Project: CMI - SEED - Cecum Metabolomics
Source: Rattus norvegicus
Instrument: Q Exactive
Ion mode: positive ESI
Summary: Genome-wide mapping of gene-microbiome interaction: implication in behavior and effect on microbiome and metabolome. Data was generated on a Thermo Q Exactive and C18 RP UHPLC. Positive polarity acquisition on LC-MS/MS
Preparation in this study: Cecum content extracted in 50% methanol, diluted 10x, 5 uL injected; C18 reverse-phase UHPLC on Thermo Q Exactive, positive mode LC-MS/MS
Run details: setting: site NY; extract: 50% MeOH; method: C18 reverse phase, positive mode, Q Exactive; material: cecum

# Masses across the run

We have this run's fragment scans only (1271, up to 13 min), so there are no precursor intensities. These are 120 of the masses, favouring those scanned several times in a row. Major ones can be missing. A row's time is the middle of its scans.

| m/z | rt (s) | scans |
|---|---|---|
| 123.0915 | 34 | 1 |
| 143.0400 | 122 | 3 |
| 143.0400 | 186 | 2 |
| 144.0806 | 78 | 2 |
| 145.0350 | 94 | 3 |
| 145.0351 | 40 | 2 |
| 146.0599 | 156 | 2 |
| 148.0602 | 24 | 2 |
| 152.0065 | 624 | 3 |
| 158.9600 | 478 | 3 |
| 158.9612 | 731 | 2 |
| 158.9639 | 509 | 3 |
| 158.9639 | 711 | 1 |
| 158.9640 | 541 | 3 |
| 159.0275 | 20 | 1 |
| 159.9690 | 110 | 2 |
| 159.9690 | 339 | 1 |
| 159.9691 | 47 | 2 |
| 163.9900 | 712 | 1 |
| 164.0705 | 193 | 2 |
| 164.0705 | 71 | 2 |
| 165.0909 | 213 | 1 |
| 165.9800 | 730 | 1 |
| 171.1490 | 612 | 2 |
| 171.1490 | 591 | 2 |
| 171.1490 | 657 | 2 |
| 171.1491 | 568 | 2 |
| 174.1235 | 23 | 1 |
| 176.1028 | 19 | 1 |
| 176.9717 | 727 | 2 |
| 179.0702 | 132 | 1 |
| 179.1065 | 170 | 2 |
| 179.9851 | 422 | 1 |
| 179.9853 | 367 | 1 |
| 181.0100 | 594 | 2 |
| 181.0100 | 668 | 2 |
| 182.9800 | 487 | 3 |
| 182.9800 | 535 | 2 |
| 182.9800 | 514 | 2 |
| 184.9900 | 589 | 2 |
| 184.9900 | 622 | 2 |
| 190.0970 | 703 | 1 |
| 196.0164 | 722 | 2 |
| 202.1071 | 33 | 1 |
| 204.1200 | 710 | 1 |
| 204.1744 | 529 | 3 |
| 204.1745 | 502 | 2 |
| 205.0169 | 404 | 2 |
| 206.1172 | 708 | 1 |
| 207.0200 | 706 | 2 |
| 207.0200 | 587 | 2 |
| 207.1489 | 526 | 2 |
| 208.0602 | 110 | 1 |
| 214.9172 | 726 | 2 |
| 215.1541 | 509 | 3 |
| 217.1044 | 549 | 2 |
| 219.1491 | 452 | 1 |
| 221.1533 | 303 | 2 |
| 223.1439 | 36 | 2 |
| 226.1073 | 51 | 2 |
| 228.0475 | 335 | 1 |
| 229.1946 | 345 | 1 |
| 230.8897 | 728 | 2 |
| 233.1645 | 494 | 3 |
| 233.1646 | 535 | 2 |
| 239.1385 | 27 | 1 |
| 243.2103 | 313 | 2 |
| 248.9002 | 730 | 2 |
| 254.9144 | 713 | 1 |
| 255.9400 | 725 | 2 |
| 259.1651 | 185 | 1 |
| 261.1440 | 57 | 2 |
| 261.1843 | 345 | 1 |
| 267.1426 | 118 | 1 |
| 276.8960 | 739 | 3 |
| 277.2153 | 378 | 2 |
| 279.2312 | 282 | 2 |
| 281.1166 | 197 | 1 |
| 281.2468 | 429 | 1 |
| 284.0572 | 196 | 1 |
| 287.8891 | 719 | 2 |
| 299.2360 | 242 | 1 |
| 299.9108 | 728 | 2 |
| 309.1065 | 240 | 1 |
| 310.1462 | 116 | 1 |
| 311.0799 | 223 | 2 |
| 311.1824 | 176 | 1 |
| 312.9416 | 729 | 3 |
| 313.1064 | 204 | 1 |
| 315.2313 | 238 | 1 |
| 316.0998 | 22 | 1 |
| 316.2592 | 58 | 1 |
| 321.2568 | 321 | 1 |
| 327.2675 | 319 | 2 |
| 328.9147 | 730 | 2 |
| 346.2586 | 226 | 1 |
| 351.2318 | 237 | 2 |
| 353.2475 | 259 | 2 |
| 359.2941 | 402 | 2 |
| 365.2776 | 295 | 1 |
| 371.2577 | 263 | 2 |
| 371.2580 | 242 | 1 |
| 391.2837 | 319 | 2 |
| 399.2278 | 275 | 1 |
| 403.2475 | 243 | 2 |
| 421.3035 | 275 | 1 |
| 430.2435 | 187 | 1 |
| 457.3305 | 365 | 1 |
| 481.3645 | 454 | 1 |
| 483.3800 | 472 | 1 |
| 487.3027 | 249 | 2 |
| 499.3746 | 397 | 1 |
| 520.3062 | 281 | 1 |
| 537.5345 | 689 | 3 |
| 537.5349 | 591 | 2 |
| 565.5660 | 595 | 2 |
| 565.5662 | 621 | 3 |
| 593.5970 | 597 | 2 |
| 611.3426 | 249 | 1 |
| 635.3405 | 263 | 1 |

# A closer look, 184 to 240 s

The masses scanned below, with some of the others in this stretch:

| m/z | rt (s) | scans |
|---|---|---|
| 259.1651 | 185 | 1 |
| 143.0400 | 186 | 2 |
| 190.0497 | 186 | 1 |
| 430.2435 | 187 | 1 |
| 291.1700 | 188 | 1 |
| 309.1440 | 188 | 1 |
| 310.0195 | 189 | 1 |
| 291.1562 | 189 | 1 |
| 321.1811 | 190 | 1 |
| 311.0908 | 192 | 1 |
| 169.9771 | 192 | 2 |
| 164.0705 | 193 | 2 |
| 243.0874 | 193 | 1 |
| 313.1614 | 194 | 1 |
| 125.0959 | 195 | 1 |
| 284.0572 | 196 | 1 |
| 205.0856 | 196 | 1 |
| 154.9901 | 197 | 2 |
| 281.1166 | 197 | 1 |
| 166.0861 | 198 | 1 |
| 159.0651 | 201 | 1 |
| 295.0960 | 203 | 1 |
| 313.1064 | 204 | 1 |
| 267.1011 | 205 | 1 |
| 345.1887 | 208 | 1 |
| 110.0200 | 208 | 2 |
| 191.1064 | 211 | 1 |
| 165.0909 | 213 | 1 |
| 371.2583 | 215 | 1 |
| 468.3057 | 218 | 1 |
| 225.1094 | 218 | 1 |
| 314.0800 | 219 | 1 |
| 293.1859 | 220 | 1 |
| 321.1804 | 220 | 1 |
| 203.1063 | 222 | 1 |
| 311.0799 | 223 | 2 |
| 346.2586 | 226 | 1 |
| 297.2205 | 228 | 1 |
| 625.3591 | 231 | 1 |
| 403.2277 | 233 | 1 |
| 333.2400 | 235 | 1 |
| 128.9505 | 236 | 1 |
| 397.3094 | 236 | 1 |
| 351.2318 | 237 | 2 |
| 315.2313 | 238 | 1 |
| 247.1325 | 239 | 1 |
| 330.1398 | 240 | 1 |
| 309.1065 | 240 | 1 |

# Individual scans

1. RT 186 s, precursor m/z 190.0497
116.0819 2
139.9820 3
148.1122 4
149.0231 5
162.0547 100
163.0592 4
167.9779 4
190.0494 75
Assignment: Ion C10H8NO3+, likely [M+H]+ of C10H7NO3; structure open. (p = 0.88).
Fragment ions:
190.0494: C10H8NO3+ (precursor)
162.0547: C9H8NO2+
149.0231: C8H5O3+
Possible structures for C10H7NO3 [M+H]+ (probability):
Kynurenic acid, O=C(O)c1cc(=O)c2ccccc2[nH]1 0.34
other 0.66

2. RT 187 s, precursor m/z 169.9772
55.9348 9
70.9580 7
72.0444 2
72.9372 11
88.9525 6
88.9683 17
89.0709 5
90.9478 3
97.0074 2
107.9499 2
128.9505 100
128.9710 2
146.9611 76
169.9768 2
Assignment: Likely inorganic or metal-containing ion. (p = 0.80)

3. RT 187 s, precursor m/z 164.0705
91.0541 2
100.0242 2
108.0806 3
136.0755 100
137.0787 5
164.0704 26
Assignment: Composition C9H10NO2+; not identified further. A better scan would help confirm this. (p = 0.97).
Fragment ions:
164.0704: C9H10NO2+ (precursor)
136.0755: C8H10NO+

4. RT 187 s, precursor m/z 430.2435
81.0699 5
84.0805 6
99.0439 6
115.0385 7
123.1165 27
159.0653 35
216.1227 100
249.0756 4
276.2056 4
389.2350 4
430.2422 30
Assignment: [M+H]+ of C21H35NO8, probably COC(=O)CCC(=O)OCCN1C(C)(C)CC(OC(=O)CCC(=O)OC)CC1(C)C. (p = 0.77). Likely class: Carboxylic acids and derivatives.
Fragment ions:
430.2422: C21H36NO8+ (precursor)
216.1227: C10H18NO4+
159.0653: C7H11O4+ (piece *CCOC(=O)CCC(=O)OC)
123.1165: C9H15+
115.0385: C5H7O3+ (piece *C(=O)CCC(=O)OC)
99.0439: C5H7O2+
84.0805: C5H10N+ tetrahydropyridinium (piperidine type)
81.0699: C6H9+
Possible structures for C21H35NO8 [M+H]+ (probability):
COC(=O)CCC(=O)OCCN1C(C)(C)CC(OC(=O)CCC(=O)OC)CC1(C)C 0.77
other 0.23

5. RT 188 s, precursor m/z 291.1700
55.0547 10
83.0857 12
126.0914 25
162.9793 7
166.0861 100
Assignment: Ion C16H23N2O3+, likely [M+H]+ of C16H22N2O3; structure open. (p = 0.87).
Fragment ions:
166.0861: C9H12NO2+
126.0914: C7H12NO+
83.0857: C6H11+
55.0547: C4H7+

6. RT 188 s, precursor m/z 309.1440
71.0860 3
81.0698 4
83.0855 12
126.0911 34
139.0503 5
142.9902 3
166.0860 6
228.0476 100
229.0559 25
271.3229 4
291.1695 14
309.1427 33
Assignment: Composition C15H21N2O5+; not identified further. A better scan would help confirm this. Much of the strong signal is not assigned to this ion.

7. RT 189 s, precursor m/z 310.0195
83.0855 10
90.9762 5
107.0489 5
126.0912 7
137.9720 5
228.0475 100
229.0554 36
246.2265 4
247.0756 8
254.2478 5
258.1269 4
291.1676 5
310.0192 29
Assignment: Tentative composition C13H12NO4S2+. (p = 0.69).
Fragment ions:
310.0192: C13H12NO4S2+ (precursor)
229.0554: C13H11NOS+•
228.0475: C13H10NOS+
107.0489: C7H7O+

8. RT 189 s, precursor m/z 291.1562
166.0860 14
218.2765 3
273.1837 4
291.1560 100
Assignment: Tentative composition C15H24NaO4+. A better scan would help confirm this.

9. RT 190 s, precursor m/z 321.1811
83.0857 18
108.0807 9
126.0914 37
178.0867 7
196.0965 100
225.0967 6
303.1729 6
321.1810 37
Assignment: Tentative composition C17H25N2O4+. (p = 0.81).
Fragment ions:
321.1810: C17H25N2O4+ (precursor)
196.0965: C10H14NO3+
178.0867: C10H12NO2+
126.0914: C7H12NO+
108.0807: C7H10N+
83.0857: C6H11+

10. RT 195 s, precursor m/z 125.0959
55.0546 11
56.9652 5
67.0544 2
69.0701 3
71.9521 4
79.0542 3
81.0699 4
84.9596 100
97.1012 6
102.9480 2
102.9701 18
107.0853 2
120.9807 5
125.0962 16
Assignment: Ion C8H13O+, likely [M+H]+ of C8H12O; structure open. Much of the strong signal is not assigned to this ion.

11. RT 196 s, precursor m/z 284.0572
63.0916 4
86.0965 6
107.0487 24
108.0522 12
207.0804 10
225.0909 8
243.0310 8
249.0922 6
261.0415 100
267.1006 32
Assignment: Small ions: 107.0487 C7H7O+.

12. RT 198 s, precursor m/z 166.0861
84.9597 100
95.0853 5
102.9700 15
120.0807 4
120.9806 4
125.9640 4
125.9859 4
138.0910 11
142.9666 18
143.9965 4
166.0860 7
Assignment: Composition C9H12NO2+; not identified further. Much of the strong signal is not assigned to this ion.

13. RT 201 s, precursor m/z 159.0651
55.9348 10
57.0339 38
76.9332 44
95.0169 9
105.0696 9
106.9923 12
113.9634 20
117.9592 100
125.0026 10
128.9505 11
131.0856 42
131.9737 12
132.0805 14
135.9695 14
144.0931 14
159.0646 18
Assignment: Tentative composition C7H11O4+. A better scan would help confirm this.

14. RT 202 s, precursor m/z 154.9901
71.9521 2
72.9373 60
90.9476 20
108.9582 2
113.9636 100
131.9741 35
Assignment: Likely inorganic or metal-containing ion. (p = 0.80)

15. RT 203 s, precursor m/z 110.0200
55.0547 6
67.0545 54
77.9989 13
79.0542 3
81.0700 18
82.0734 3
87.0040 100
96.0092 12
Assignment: Likely inorganic or metal-containing ion. A better scan would help confirm this. (p = 0.90)

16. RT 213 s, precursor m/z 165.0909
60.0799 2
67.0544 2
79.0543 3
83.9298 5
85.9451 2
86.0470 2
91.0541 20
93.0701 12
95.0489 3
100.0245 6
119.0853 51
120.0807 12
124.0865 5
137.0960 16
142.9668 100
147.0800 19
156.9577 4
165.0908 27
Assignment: Precursor loses H2O to 147.0800, CO to 137.0960, CH2O2 to 119.0853. Small ions: 137.0960 C9H13O+, 120.0807 C8H10N+, 119.0853 C9H11+, 93.0701 C7H9+, 91.0541 C7H7+. Possible markers: 91.0541 (benzyl or tropylium).

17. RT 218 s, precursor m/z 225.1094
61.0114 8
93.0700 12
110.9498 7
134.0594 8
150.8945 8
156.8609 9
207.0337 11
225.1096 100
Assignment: Tentative composition C10H18NaO4+.

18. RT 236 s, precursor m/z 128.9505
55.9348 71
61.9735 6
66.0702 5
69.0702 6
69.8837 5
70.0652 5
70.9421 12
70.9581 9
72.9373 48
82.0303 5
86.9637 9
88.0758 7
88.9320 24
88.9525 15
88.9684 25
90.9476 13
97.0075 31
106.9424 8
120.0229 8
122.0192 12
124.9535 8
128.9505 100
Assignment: Likely inorganic or metal-containing ion. (p = 0.80)

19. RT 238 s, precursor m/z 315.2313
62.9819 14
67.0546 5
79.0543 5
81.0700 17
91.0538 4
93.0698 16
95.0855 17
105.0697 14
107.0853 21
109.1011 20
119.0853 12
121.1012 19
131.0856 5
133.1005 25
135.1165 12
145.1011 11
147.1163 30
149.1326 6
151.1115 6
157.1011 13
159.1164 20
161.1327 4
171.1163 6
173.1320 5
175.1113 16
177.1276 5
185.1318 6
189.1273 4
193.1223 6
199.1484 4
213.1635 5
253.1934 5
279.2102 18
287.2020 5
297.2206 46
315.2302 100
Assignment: Composition C21H31O2+; not identified further. (p = 1.00). Likely class: Steroids and steroid derivatives.
Fragment ions:
315.2302: C21H31O2+ (precursor)
297.2206: C21H29O+
279.2102: C21H27+
213.1635: C16H21+
199.1484: C15H19+
193.1223: C12H17O2+
189.1273: C13H17O+
185.1318: C14H17+
177.1276: C12H17O+
175.1113: C12H15O+
173.1320: C13H17+
171.1163: C13H15+
161.1327: C12H17+
159.1164: C12H15+
157.1011: C12H13+
151.1115: C10H15O+
149.1326: C11H17+
147.1163: C11H15+
145.1011: C11H13+
135.1165: C10H15+
133.1005: C10H13+
131.0856: C10H11+
121.1012: C9H13+
119.0853: C9H11+
109.1011: C8H13+
107.0853: C8H11+
105.0697: C8H9+
95.0855: C7H11+
93.0698: C7H9+
91.0538: C7H7+
81.0700: C6H9+
79.0543: C6H7+
67.0546: C5H7+

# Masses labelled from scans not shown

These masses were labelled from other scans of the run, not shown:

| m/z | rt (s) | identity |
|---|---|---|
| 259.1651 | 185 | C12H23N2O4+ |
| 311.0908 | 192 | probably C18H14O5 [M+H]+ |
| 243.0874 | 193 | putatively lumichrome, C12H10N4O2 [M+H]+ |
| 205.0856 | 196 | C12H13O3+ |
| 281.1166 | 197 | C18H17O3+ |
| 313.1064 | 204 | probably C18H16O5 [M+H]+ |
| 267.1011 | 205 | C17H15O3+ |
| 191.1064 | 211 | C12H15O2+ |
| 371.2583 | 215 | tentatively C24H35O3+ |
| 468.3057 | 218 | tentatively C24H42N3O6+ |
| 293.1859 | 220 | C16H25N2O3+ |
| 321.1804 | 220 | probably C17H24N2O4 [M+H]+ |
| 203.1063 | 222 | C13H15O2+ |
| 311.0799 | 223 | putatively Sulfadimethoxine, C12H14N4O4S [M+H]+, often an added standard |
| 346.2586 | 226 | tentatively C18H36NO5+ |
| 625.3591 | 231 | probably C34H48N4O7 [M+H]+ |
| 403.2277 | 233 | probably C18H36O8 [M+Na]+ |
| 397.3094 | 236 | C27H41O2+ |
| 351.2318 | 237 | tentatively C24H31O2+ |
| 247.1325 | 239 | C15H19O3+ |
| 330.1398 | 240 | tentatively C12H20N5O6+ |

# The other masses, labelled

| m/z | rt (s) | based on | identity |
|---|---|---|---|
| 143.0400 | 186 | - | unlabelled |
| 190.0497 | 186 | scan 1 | probably C10H7NO3 [M+H]+ |
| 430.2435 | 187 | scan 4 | likely COC(=O)CCC(=O)OCCN1C(C)(C)CC(OC(=O)CCC(=O)OC)CC1(C)C, C21H35NO8 [M+H]+, usually a lab contaminant |
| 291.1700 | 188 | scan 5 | probably C16H22N2O3 [M+H]+ |
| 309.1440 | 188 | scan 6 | probably C15H21N2O5+ (the spectrum may be mixed) |
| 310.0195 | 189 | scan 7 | tentatively C13H12NO4S2+ |
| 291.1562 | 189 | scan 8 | tentatively C15H24NaO4+ |
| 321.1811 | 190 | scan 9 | tentatively C17H25N2O4+ |
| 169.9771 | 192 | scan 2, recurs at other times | probably an inorganic or metal-containing ion (perhaps background, or a peak's tail) |
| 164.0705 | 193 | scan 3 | probably C9H10NO2+ |
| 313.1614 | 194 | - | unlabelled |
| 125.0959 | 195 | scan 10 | probably C8H12O [M+H]+ (the spectrum may be mixed) |
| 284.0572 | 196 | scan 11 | unlabelled |
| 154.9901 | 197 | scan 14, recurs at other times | probably an inorganic or metal-containing ion (perhaps background, or a peak's tail) |
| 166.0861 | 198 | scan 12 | probably C9H12NO2+ (the spectrum may be mixed) |
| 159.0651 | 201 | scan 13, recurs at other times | tentatively C7H11O4+ (perhaps background, or a peak's tail) |
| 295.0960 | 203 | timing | probably [M+H-H2O]+ of the molecule that gives 313.1064 (C18H16O5) |
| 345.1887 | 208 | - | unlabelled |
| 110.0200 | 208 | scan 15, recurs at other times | probably an inorganic or metal-containing ion (perhaps background, or a peak's tail) |
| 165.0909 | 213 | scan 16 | unlabelled |
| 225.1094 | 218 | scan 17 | tentatively C10H18NaO4+ |
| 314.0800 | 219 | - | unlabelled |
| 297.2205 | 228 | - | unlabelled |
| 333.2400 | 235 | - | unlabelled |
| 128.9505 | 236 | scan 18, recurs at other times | probably an inorganic or metal-containing ion (perhaps background, or a peak's tail) |
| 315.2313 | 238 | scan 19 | C21H31O2+ |
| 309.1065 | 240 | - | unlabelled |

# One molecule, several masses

- At 204 s, 2 masses probably come from one molecule, C18H16O5: 313.1064 [M+H]+ and 295.0960 [M+H-H2O]+.